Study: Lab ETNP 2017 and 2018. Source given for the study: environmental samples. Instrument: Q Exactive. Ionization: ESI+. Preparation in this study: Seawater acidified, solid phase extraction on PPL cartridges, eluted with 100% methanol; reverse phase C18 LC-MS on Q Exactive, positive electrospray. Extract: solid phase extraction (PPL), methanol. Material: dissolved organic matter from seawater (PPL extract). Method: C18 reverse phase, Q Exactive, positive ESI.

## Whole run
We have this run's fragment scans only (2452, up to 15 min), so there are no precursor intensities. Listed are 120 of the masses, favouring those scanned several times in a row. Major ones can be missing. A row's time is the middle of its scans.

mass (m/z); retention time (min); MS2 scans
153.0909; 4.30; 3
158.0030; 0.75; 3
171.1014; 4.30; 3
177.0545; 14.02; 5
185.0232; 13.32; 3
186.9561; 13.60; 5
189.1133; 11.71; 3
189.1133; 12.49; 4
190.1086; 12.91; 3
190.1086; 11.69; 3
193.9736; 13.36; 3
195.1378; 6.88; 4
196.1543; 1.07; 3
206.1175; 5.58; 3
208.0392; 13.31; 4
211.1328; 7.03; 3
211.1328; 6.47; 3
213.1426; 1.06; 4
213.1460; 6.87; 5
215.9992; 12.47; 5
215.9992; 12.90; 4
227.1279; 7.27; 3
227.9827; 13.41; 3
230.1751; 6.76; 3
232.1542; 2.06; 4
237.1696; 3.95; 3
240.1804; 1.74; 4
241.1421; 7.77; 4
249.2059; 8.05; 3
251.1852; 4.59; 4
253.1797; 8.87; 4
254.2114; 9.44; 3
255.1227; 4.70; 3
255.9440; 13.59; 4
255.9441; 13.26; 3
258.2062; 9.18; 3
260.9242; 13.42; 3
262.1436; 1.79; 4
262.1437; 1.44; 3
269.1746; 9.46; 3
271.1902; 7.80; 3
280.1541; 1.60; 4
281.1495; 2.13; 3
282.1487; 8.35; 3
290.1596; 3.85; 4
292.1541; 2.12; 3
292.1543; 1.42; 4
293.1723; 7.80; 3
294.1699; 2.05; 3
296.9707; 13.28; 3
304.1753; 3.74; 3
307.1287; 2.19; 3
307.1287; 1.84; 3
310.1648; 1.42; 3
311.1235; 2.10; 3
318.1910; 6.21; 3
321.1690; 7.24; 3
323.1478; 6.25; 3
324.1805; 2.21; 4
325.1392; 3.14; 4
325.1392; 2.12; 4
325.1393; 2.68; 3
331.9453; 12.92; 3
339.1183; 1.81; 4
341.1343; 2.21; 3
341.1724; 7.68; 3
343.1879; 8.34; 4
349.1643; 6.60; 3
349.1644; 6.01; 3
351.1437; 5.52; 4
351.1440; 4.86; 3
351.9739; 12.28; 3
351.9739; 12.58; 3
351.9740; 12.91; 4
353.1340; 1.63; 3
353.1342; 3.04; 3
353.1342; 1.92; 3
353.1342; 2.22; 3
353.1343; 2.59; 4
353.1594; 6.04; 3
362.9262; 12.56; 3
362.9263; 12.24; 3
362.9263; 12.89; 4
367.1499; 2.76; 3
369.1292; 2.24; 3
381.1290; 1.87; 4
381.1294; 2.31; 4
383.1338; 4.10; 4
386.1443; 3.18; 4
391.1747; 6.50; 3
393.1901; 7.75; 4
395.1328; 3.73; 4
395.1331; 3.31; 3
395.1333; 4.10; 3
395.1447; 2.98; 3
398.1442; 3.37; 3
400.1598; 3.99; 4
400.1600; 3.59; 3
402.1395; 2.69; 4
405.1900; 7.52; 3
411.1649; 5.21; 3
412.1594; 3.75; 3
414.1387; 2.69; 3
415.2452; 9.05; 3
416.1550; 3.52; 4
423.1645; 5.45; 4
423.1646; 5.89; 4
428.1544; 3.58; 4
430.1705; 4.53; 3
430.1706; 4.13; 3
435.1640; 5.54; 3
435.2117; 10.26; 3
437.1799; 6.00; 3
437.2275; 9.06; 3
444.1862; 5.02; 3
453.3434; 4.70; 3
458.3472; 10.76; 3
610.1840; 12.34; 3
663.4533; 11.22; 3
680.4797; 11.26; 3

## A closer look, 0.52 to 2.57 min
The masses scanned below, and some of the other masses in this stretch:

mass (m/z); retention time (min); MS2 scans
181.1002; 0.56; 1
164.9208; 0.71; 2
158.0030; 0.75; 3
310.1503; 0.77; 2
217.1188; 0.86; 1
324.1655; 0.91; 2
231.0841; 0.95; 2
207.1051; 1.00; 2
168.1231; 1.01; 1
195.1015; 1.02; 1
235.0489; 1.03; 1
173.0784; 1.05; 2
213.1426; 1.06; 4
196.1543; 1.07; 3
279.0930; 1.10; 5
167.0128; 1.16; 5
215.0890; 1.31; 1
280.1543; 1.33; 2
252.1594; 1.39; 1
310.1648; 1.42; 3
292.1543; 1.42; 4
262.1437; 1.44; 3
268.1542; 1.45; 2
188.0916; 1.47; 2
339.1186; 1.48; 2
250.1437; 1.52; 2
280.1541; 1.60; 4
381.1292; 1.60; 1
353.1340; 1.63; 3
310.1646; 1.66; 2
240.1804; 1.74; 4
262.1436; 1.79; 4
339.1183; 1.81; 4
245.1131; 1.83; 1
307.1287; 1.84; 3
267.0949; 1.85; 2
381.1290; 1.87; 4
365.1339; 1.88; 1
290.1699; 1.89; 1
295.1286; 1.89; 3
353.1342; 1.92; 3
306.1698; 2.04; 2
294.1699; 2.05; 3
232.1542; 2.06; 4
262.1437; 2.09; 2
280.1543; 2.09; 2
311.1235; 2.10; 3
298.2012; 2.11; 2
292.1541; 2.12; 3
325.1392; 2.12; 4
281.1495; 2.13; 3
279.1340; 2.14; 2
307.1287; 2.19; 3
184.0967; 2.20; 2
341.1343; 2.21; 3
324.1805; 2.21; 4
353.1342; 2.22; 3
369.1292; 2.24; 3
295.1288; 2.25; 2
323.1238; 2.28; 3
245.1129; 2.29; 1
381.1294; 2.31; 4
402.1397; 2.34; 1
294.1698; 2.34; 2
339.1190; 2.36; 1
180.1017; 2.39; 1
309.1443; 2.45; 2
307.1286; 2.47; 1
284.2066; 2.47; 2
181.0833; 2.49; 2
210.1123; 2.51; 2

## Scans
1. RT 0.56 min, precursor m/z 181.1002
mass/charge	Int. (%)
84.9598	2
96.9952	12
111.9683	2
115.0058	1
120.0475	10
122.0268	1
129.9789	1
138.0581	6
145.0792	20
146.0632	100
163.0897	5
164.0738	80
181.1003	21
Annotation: Likely formula C6H16N2O2S ([M+H]+, ion C6H17N2O2S+).
Assigned peaks: 120.0475 C4H10NOS+; 138.0581 C4H12NO2S+; 145.0792 C6H13N2S+; 146.0632 C6H12NOS+; 163.0897 C6H15N2OS+; 164.0738 C6H14NO2S+; 181.1003 C6H17N2O2S+ precursor

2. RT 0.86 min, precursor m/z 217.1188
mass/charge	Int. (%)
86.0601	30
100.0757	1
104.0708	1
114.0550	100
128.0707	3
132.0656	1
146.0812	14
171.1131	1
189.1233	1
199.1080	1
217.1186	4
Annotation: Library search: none. Formula: undetermined. By mass alone: 146.0812 C6H12NO3+, 114.0550 C5H8NO2+, 86.0601 C4H8NO+.

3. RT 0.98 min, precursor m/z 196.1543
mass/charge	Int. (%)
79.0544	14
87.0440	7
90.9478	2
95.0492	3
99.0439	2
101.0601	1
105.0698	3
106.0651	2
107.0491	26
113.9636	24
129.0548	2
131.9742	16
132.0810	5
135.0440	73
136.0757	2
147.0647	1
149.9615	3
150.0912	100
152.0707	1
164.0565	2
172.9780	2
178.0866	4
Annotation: Reads as inorganic or metal-containing ion. A better scan would help confirm this.

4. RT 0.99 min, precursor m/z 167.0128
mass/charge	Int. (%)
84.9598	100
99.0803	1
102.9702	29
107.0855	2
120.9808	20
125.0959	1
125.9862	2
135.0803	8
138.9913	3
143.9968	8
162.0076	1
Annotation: Reads as inorganic or metal-containing ion.

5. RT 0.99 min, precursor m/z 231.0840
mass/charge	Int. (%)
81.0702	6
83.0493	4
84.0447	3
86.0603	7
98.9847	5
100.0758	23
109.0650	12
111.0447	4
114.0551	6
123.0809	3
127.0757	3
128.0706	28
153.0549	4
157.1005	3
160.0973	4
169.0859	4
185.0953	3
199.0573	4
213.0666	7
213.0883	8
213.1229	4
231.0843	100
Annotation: Ion formula C8H16NaO6+; adduct and structure open. A better scan would help confirm this.

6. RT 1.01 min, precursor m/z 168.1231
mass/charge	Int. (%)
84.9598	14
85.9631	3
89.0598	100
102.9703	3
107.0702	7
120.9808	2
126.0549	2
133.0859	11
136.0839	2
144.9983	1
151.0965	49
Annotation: Likely Triethylene glycol, OCCOCCOCCO (C6H14O4, [M+NH4]+). Class: Organooxygen compounds.
Assigned peaks: 89.0598 C4H9O2+; 107.0702 C4H11O3+; 133.0859 C6H13O3+; 151.0965 C6H15O4+
Candidates for C6H14O4 [M+NH4]+, with the chance of each: Triethylene glycol, OCCOCCOCCO (0.81); none of these (0.19)

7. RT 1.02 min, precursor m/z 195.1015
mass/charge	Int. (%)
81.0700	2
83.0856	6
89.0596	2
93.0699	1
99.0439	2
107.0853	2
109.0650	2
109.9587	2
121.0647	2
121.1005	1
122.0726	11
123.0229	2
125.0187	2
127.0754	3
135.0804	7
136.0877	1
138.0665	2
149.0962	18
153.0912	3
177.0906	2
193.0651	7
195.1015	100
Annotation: Likely formula C11H14O3 ([M+H]+, ion C11H15O3+).
Assigned peaks: 81.0700 C6H9+; 83.0856 C6H11+; 93.0699 C7H9+; 99.0439 C5H7O2+; 107.0853 C8H11+; 109.0650 C7H9O+; 121.0647 C8H9O+; 121.1005 C9H13+; 122.0726 C8H10O+•; 127.0754 C7H11O2+; 135.0804 C9H11O+; 149.0962 C10H13O+; 153.0912 C9H13O2+; 177.0906 C11H13O2+; 195.1015 C11H15O3+ precursor
Candidates for C11H14O3 [M+H]+, with the chance of each: Anisyl propionate, CCC(=O)OCc1ccc(OC)cc1 (0.14); none of these (0.86)

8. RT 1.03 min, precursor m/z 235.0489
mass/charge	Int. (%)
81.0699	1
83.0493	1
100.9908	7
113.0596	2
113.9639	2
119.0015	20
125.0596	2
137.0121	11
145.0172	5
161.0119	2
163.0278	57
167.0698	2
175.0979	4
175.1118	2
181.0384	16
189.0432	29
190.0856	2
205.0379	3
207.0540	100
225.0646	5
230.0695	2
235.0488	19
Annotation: Reads as metal adduct ion.

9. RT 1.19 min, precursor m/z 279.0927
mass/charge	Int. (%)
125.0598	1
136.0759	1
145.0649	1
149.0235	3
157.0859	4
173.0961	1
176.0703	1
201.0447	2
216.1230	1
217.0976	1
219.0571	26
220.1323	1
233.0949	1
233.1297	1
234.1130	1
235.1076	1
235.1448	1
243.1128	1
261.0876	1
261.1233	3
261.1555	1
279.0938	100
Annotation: Ion formula probably C18H16OP+.

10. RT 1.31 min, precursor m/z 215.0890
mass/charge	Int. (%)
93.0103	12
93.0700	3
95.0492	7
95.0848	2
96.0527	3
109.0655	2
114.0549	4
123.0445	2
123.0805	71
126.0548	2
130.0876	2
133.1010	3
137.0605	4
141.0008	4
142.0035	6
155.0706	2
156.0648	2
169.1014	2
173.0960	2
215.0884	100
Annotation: Likely formula C8H16O5 ([M+Na]+, ion C8H16NaO5+). A better scan would help confirm this.
Assigned peaks: 93.0700 C7H9+; 95.0492 C6H7O+; 123.0805 C8H11O+; 137.0605 C8H9O2+; 215.0884 C8H16NaO5+ precursor

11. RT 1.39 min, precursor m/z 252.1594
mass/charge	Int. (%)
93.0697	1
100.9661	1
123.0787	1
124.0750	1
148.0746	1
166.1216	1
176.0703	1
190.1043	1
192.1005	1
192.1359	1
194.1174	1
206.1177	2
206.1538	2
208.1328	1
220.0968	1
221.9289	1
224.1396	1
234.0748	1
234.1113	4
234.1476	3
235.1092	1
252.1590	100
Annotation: Ion formula probably C14H22NO3+.

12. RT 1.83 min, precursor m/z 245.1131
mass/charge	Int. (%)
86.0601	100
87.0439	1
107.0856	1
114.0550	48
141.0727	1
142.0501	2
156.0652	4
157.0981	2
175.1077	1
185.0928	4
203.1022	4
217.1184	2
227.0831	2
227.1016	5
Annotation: Likely formula C10H16N2O5 ([M+H]+, ion C10H17N2O5+). Class: Carboxylic acids and derivatives.
Assigned peaks: 86.0601 C4H8NO+; 114.0550 C5H8NO2+; 156.0652 C7H10NO3+; 203.1022 C8H15N2O4+

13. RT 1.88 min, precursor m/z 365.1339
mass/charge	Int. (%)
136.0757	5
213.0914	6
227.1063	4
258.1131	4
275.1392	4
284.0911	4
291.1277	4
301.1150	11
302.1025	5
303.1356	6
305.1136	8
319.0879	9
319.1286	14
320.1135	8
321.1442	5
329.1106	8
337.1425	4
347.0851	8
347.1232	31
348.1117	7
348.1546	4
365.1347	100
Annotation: Ion formula probably C17H21N2O7+.
Assigned peaks: 136.0757 C8H10NO+; 213.0914 C14H13O2+; 227.1063 C15H15O2+; 258.1131 C15H16NO3+; 275.1392 C15H19N2O3+; 284.0911 C16H14NO4+; 301.1150 C13H19NO7+•; 302.1025 C16H16NO5+; 305.1136 C15H17N2O5+; 319.1286 C16H19N2O5+; 320.1135 C16H18NO6+; 321.1442 C16H21N2O5+; 347.1232 C17H19N2O6+; 365.1347 C17H21N2O7+ precursor

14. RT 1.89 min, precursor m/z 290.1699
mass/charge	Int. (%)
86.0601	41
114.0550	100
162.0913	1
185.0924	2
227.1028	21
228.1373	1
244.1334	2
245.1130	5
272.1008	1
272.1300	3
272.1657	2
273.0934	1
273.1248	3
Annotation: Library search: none. Formula: undetermined. By mass alone: 114.0550 C5H8NO2+, 86.0601 C4H8NO+.

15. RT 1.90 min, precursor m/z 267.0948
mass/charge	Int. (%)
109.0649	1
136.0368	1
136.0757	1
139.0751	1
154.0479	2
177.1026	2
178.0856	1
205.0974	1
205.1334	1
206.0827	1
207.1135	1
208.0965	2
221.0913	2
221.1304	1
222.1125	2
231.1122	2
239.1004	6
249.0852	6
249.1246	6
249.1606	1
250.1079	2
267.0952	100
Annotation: Comes out with scan 12, and together they fit one molecule, C10H16N2O5, as [M+H]+ there and [M+Na]+ here. So this ion is probably C10H16N2NaO5+.
Assigned peaks: 109.0649 C7H9O+; 136.0368 C5H7NNaO2+; 136.0757 C8H10NO+; 139.0751 C8H11O2+; 154.0479 C5H9NNaO3+; 178.0856 C10H12NO2+; 239.1004 C9H16N2NaO4+; 249.0852 C10H14N2NaO4+; 267.0952 C10H16N2NaO5+ precursor

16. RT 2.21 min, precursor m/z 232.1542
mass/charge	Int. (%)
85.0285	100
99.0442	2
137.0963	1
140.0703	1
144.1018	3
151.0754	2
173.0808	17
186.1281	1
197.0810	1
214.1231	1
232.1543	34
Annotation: Fragments are those of a acylcarnitine. Mass fits CAR 4:0, C11H21NO4, as [M+H]+. Branching and the place of the chain on the backbone are not determined.
Assigned peaks: 85.0285 C4H5O2+; 173.0808 C8H13O4+; 232.1543 C11H22NO4+ precursor

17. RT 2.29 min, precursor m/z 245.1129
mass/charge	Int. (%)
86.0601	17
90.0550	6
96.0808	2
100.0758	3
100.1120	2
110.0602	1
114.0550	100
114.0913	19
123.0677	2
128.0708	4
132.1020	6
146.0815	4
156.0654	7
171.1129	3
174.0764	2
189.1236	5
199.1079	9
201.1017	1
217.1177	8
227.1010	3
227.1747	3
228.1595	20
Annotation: Likely formula C10H16N2O5 ([M+H]+, ion C10H17N2O5+). Class: Carboxylic acids and derivatives.
Assigned peaks: 86.0601 C4H8NO+; 90.0550 C3H8NO2+; 114.0550 C5H8NO2+; 114.0913 C6H12NO+; 132.1020 C6H14NO2+; 156.0654 C7H10NO3+; 189.1236 C8H17N2O3+; 199.1079 C9H15N2O3+; 217.1177 C9H17N2O4+

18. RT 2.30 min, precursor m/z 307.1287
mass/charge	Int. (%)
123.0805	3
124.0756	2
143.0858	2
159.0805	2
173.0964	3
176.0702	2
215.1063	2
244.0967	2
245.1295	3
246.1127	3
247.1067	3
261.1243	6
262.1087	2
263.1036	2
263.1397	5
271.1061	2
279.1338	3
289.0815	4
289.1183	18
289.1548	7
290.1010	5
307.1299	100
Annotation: Ion formula C15H19N2O5+; adduct and structure open.
Assigned peaks: 123.0805 C8H11O+; 124.0756 C7H10NO+; 143.0858 C11H11+; 159.0805 C11H11O+; 173.0964 C12H13O+; 176.0702 C10H10NO2+; 215.1063 C14H15O2+; 244.0967 C14H14NO3+; 246.1127 C14H16NO3+; 247.1067 C13H15N2O3+; 261.1243 C14H17N2O3+; 263.1397 C14H19N2O3+; 279.1338 C14H19N2O4+; 289.1183 C15H17N2O4+; 307.1299 C15H19N2O5+ precursor

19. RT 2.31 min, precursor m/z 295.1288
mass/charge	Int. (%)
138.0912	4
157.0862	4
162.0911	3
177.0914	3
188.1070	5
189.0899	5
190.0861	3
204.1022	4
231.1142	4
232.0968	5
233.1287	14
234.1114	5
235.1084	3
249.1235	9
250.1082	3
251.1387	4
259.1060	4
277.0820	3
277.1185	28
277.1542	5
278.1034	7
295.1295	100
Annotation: Ion formula C14H19N2O5+; adduct and structure open.
Assigned peaks: 138.0912 C8H12NO+; 157.0862 C8H13O3+; 162.0911 C10H12NO+; 177.0914 C11H13O2+; 188.1070 C12H14NO+; 190.0861 C11H12NO2+; 204.1022 C12H14NO2+; 232.0968 C13H14NO3+; 233.1287 C13H17N2O2+; 234.1114 C13H16NO3+; 235.1084 C12H15N2O3+; 249.1235 C13H17N2O3+; 250.1082 C13H16NO4+; 251.1387 C13H19N2O3+; 277.1185 C14H17N2O4+; 295.1295 C14H19N2O5+ precursor

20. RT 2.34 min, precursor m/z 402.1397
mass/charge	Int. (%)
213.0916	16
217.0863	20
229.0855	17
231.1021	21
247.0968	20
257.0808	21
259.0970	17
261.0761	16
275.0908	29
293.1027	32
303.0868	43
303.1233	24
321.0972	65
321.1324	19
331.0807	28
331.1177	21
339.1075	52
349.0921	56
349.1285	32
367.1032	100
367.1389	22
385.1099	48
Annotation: Likely formula C17H20O10 ([M+NH4]+, ion C17H24NO10+).
Assigned peaks: 213.0916 C14H13O2+; 217.0863 C13H13O3+; 229.0855 C14H13O3+; 231.1021 C14H15O3+; 247.0968 C14H15O4+; 257.0808 C15H13O4+; 259.0970 C15H15O4+; 261.0761 C14H13O5+; 275.0908 C15H15O5+; 293.1027 C15H17O6+; 303.0868 C16H15O6+; 321.0972 C16H17O7+; 331.0807 C17H15O7+; 339.1075 C16H19O8+; 349.0921 C17H17O8+; 367.1032 C17H19O9+

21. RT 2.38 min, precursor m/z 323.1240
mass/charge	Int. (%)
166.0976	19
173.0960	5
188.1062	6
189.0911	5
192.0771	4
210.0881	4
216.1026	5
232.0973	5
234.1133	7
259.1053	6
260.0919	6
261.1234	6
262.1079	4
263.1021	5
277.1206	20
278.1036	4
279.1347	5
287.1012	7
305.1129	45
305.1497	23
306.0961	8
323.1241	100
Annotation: Ion formula C15H19N2O6+; adduct and structure open.
Assigned peaks: 173.0960 C12H13O+; 188.1062 C12H14NO+; 189.0911 C12H13O2+; 216.1026 C13H14NO2+; 232.0973 C13H14NO3+; 234.1133 C13H16NO3+; 259.1053 C11H17NO6+•; 260.0919 C14H14NO4+; 261.1234 C14H17N2O3+; 262.1079 C14H16NO4+; 263.1021 C13H15N2O4+; 279.1347 C14H19N2O4+; 305.1129 C15H17N2O5+; 323.1241 C15H19N2O6+ precursor

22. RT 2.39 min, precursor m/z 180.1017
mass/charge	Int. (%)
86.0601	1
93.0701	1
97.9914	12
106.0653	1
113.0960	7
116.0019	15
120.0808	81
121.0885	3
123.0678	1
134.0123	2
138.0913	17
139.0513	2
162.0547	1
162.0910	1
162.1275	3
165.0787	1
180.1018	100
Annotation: Ion formula C10H14NO2+; adduct and structure open.
Assigned peaks: 113.0960 C7H13O+; 120.0808 C8H10N+; 138.0913 C8H12NO+; 180.1018 C10H14NO2+ precursor

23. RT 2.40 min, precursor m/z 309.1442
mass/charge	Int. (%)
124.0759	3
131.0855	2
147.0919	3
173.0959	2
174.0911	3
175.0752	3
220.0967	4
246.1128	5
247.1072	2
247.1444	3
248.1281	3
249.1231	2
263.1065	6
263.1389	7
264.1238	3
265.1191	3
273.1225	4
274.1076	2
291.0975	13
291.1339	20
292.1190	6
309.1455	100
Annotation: Ion formula C15H21N2O5+; adduct and structure open.
Assigned peaks: 124.0759 C7H10NO+; 131.0855 C10H11+; 147.0919 C9H11N2+; 173.0959 C12H13O+; 174.0911 C11H12NO+; 175.0752 C11H11O2+; 220.0967 C12H14NO3+; 246.1128 C14H16NO3+; 247.1072 C13H15N2O3+; 247.1444 C14H19N2O2+; 248.1281 C14H18NO3+; 249.1231 C13H17N2O3+; 263.1389 C14H19N2O3+; 264.1238 C14H18NO4+; 265.1191 C13H17N2O4+; 273.1225 C15H17N2O3+; 274.1076 C15H16NO4+; 291.1339 C15H19N2O4+; 309.1455 C15H21N2O5+ precursor

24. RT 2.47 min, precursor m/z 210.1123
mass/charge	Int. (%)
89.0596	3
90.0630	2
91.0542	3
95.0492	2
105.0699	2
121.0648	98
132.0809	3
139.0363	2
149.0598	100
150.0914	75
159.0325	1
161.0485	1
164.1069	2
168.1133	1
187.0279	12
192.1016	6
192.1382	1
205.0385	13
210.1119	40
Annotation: Likely formula C11H15NO3 ([M+H]+, ion C11H16NO3+). Class: Carboxylic acids and derivatives.
Assigned peaks: 121.0648 C8H9O+; 149.0598 C9H9O2+; 150.0914 C9H12NO+; 192.1016 C11H14NO2+; 210.1119 C11H16NO3+ precursor
Candidates for C11H15NO3 [M+H]+, with the chance of each: methyl 2-(2-hydroxyethylamino)-2-phenylacetate, COC(=O)C(NCCO)c1ccccc1 (0.32); NCCOC(=O)CCc1ccccc1O (0.05); none of these (0.63)

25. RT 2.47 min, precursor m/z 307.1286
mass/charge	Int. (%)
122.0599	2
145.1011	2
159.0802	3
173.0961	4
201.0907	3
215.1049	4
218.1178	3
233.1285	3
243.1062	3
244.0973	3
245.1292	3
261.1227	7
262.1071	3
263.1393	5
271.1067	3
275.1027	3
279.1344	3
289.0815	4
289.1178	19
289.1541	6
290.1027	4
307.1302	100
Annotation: Ion formula C15H19N2O5+; adduct and structure open.
Assigned peaks: 122.0599 C7H8NO+; 145.1011 C11H13+; 159.0802 C11H11O+; 173.0961 C12H13O+; 201.0907 C13H13O2+; 218.1178 C13H16NO2+; 233.1285 C13H17N2O2+; 244.0973 C14H14NO3+; 245.1292 C14H17N2O2+; 261.1227 C14H17N2O3+; 262.1071 C14H16NO4+; 263.1393 C14H19N2O3+; 271.1067 C15H15N2O3+; 275.1027 C14H15N2O4+; 279.1344 C14H19N2O4+; 289.1178 C15H17N2O4+; 290.1027 C15H16NO5+; 307.1302 C15H19N2O5+ precursor

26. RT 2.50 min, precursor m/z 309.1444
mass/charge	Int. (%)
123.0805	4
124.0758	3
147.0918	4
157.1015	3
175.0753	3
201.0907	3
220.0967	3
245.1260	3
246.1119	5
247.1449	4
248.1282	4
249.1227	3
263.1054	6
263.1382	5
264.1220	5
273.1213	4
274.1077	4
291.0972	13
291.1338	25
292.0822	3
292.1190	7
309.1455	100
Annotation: Ion formula C15H21N2O5+; adduct and structure open.
Assigned peaks: 123.0805 C8H11O+; 124.0758 C7H10NO+; 147.0918 C9H11N2+; 157.1015 C12H13+; 175.0753 C11H11O2+; 201.0907 C13H13O2+; 220.0967 C12H14NO3+; 246.1119 C14H16NO3+; 247.1449 C14H19N2O2+; 248.1282 C14H18NO3+; 249.1227 C13H17N2O3+; 263.1382 C14H19N2O3+; 264.1220 C14H18NO4+; 274.1077 C15H16NO4+; 291.1338 C15H19N2O4+; 309.1455 C15H21N2O5+ precursor

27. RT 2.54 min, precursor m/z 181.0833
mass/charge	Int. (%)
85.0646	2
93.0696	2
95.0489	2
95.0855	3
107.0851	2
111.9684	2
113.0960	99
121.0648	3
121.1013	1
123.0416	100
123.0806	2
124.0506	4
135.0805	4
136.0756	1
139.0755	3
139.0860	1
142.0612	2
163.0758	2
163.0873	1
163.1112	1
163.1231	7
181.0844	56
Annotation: Ion formula probably C8H14NaO3+. A better scan would help confirm this.
Assigned peaks: 113.0960 C7H13O+; 123.0416 C5H8NaO2+; 181.0844 C8H14NaO3+ precursor
Candidates for C8H14O3 [M+Na]+, with the chance of each: 1-hydroxypropyl 2-methylbut-2-enoate, CC=C(C)C(=O)OC(O)CC (0.14); 1-hydroxypropyl 3-methylbut-2-enoate, CCC(O)OC(=O)C=C(C)C (0.04); none of these (0.82)

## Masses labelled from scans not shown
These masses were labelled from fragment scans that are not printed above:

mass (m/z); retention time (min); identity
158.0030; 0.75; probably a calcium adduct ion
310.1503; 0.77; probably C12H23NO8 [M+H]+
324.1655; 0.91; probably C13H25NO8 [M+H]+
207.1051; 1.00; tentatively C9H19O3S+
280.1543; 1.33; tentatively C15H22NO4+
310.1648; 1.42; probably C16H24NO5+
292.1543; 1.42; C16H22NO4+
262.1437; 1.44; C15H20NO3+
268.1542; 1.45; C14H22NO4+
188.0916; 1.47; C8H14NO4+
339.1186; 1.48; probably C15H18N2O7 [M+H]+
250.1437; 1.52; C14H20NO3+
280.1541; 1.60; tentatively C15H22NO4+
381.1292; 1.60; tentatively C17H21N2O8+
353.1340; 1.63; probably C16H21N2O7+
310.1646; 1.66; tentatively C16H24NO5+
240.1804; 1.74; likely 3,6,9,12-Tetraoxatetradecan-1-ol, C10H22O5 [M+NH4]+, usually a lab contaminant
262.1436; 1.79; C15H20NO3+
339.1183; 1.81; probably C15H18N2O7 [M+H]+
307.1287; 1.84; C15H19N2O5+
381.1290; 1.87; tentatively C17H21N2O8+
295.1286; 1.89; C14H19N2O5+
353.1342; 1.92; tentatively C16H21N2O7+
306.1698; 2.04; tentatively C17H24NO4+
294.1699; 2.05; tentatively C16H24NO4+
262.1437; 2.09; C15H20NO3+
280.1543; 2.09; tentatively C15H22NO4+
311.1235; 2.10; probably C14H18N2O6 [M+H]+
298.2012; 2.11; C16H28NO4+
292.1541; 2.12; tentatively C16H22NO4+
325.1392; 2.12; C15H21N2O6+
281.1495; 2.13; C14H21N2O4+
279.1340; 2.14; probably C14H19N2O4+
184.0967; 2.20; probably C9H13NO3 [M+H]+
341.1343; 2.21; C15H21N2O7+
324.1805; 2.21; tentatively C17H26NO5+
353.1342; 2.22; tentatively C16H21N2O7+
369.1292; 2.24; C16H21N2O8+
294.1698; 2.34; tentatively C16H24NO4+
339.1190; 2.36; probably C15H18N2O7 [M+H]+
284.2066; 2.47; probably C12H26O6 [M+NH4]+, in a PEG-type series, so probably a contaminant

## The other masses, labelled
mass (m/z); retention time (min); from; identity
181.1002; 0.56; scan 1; probably C6H16N2O2S [M+H]+
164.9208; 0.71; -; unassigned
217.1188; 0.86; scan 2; unassigned
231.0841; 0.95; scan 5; probably C8H16NaO6+
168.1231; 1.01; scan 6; likely Triethylene glycol, C6H14O4 [M+NH4]+, usually a lab contaminant
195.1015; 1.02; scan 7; probably C11H14O3 [M+H]+
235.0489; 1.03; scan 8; probably a metal adduct ion
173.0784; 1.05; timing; probably [M+Na]+ of the molecule that gives 168.1231 (likely Triethylene glycol), usually a lab contaminant
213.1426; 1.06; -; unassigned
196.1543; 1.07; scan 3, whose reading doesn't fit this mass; unassigned
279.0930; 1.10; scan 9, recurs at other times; tentatively C18H16OP+ (perhaps background, or a peak's tail)
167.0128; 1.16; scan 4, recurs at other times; probably an inorganic or metal-containing ion (perhaps background, or a peak's tail)
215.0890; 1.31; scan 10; probably C8H16O5 [M+Na]+
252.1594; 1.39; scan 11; tentatively C14H22NO3+
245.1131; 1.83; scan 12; probably C10H16N2O5 [M+H]+
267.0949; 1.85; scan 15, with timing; probably [M+Na]+ of the molecule that gives 245.1131 (C10H16N2O5)
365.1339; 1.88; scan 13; tentatively C17H21N2O7+
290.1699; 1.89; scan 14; unassigned
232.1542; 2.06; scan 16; CAR 4:0, C11H21NO4 [M+H]+
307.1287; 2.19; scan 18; C15H19N2O5+
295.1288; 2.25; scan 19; C14H19N2O5+
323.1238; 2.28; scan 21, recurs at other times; C15H19N2O6+ (perhaps background, or a peak's tail)
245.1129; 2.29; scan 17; probably C10H16N2O5 [M+H]+
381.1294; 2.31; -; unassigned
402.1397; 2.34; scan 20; probably C17H20O10 [M+NH4]+
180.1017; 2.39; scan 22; C10H14NO2+
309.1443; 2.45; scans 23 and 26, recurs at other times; C15H21N2O5+ (perhaps background, or a peak's tail)
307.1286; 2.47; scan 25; C15H19N2O5+
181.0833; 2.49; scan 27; tentatively C8H14NaO3+
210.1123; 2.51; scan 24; probably C11H15NO3 [M+H]+

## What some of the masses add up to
- At 1.01 min, 2 masses probably come from one molecule, likely Triethylene glycol (C6H14O4), usually a lab contaminant: 168.1231 [M+NH4]+ and 173.0784 [M+Na]+.
- At 1.83 min, 2 masses probably come from one molecule, C10H16N2O5: 245.1131 [M+H]+ and 267.0949 [M+Na]+.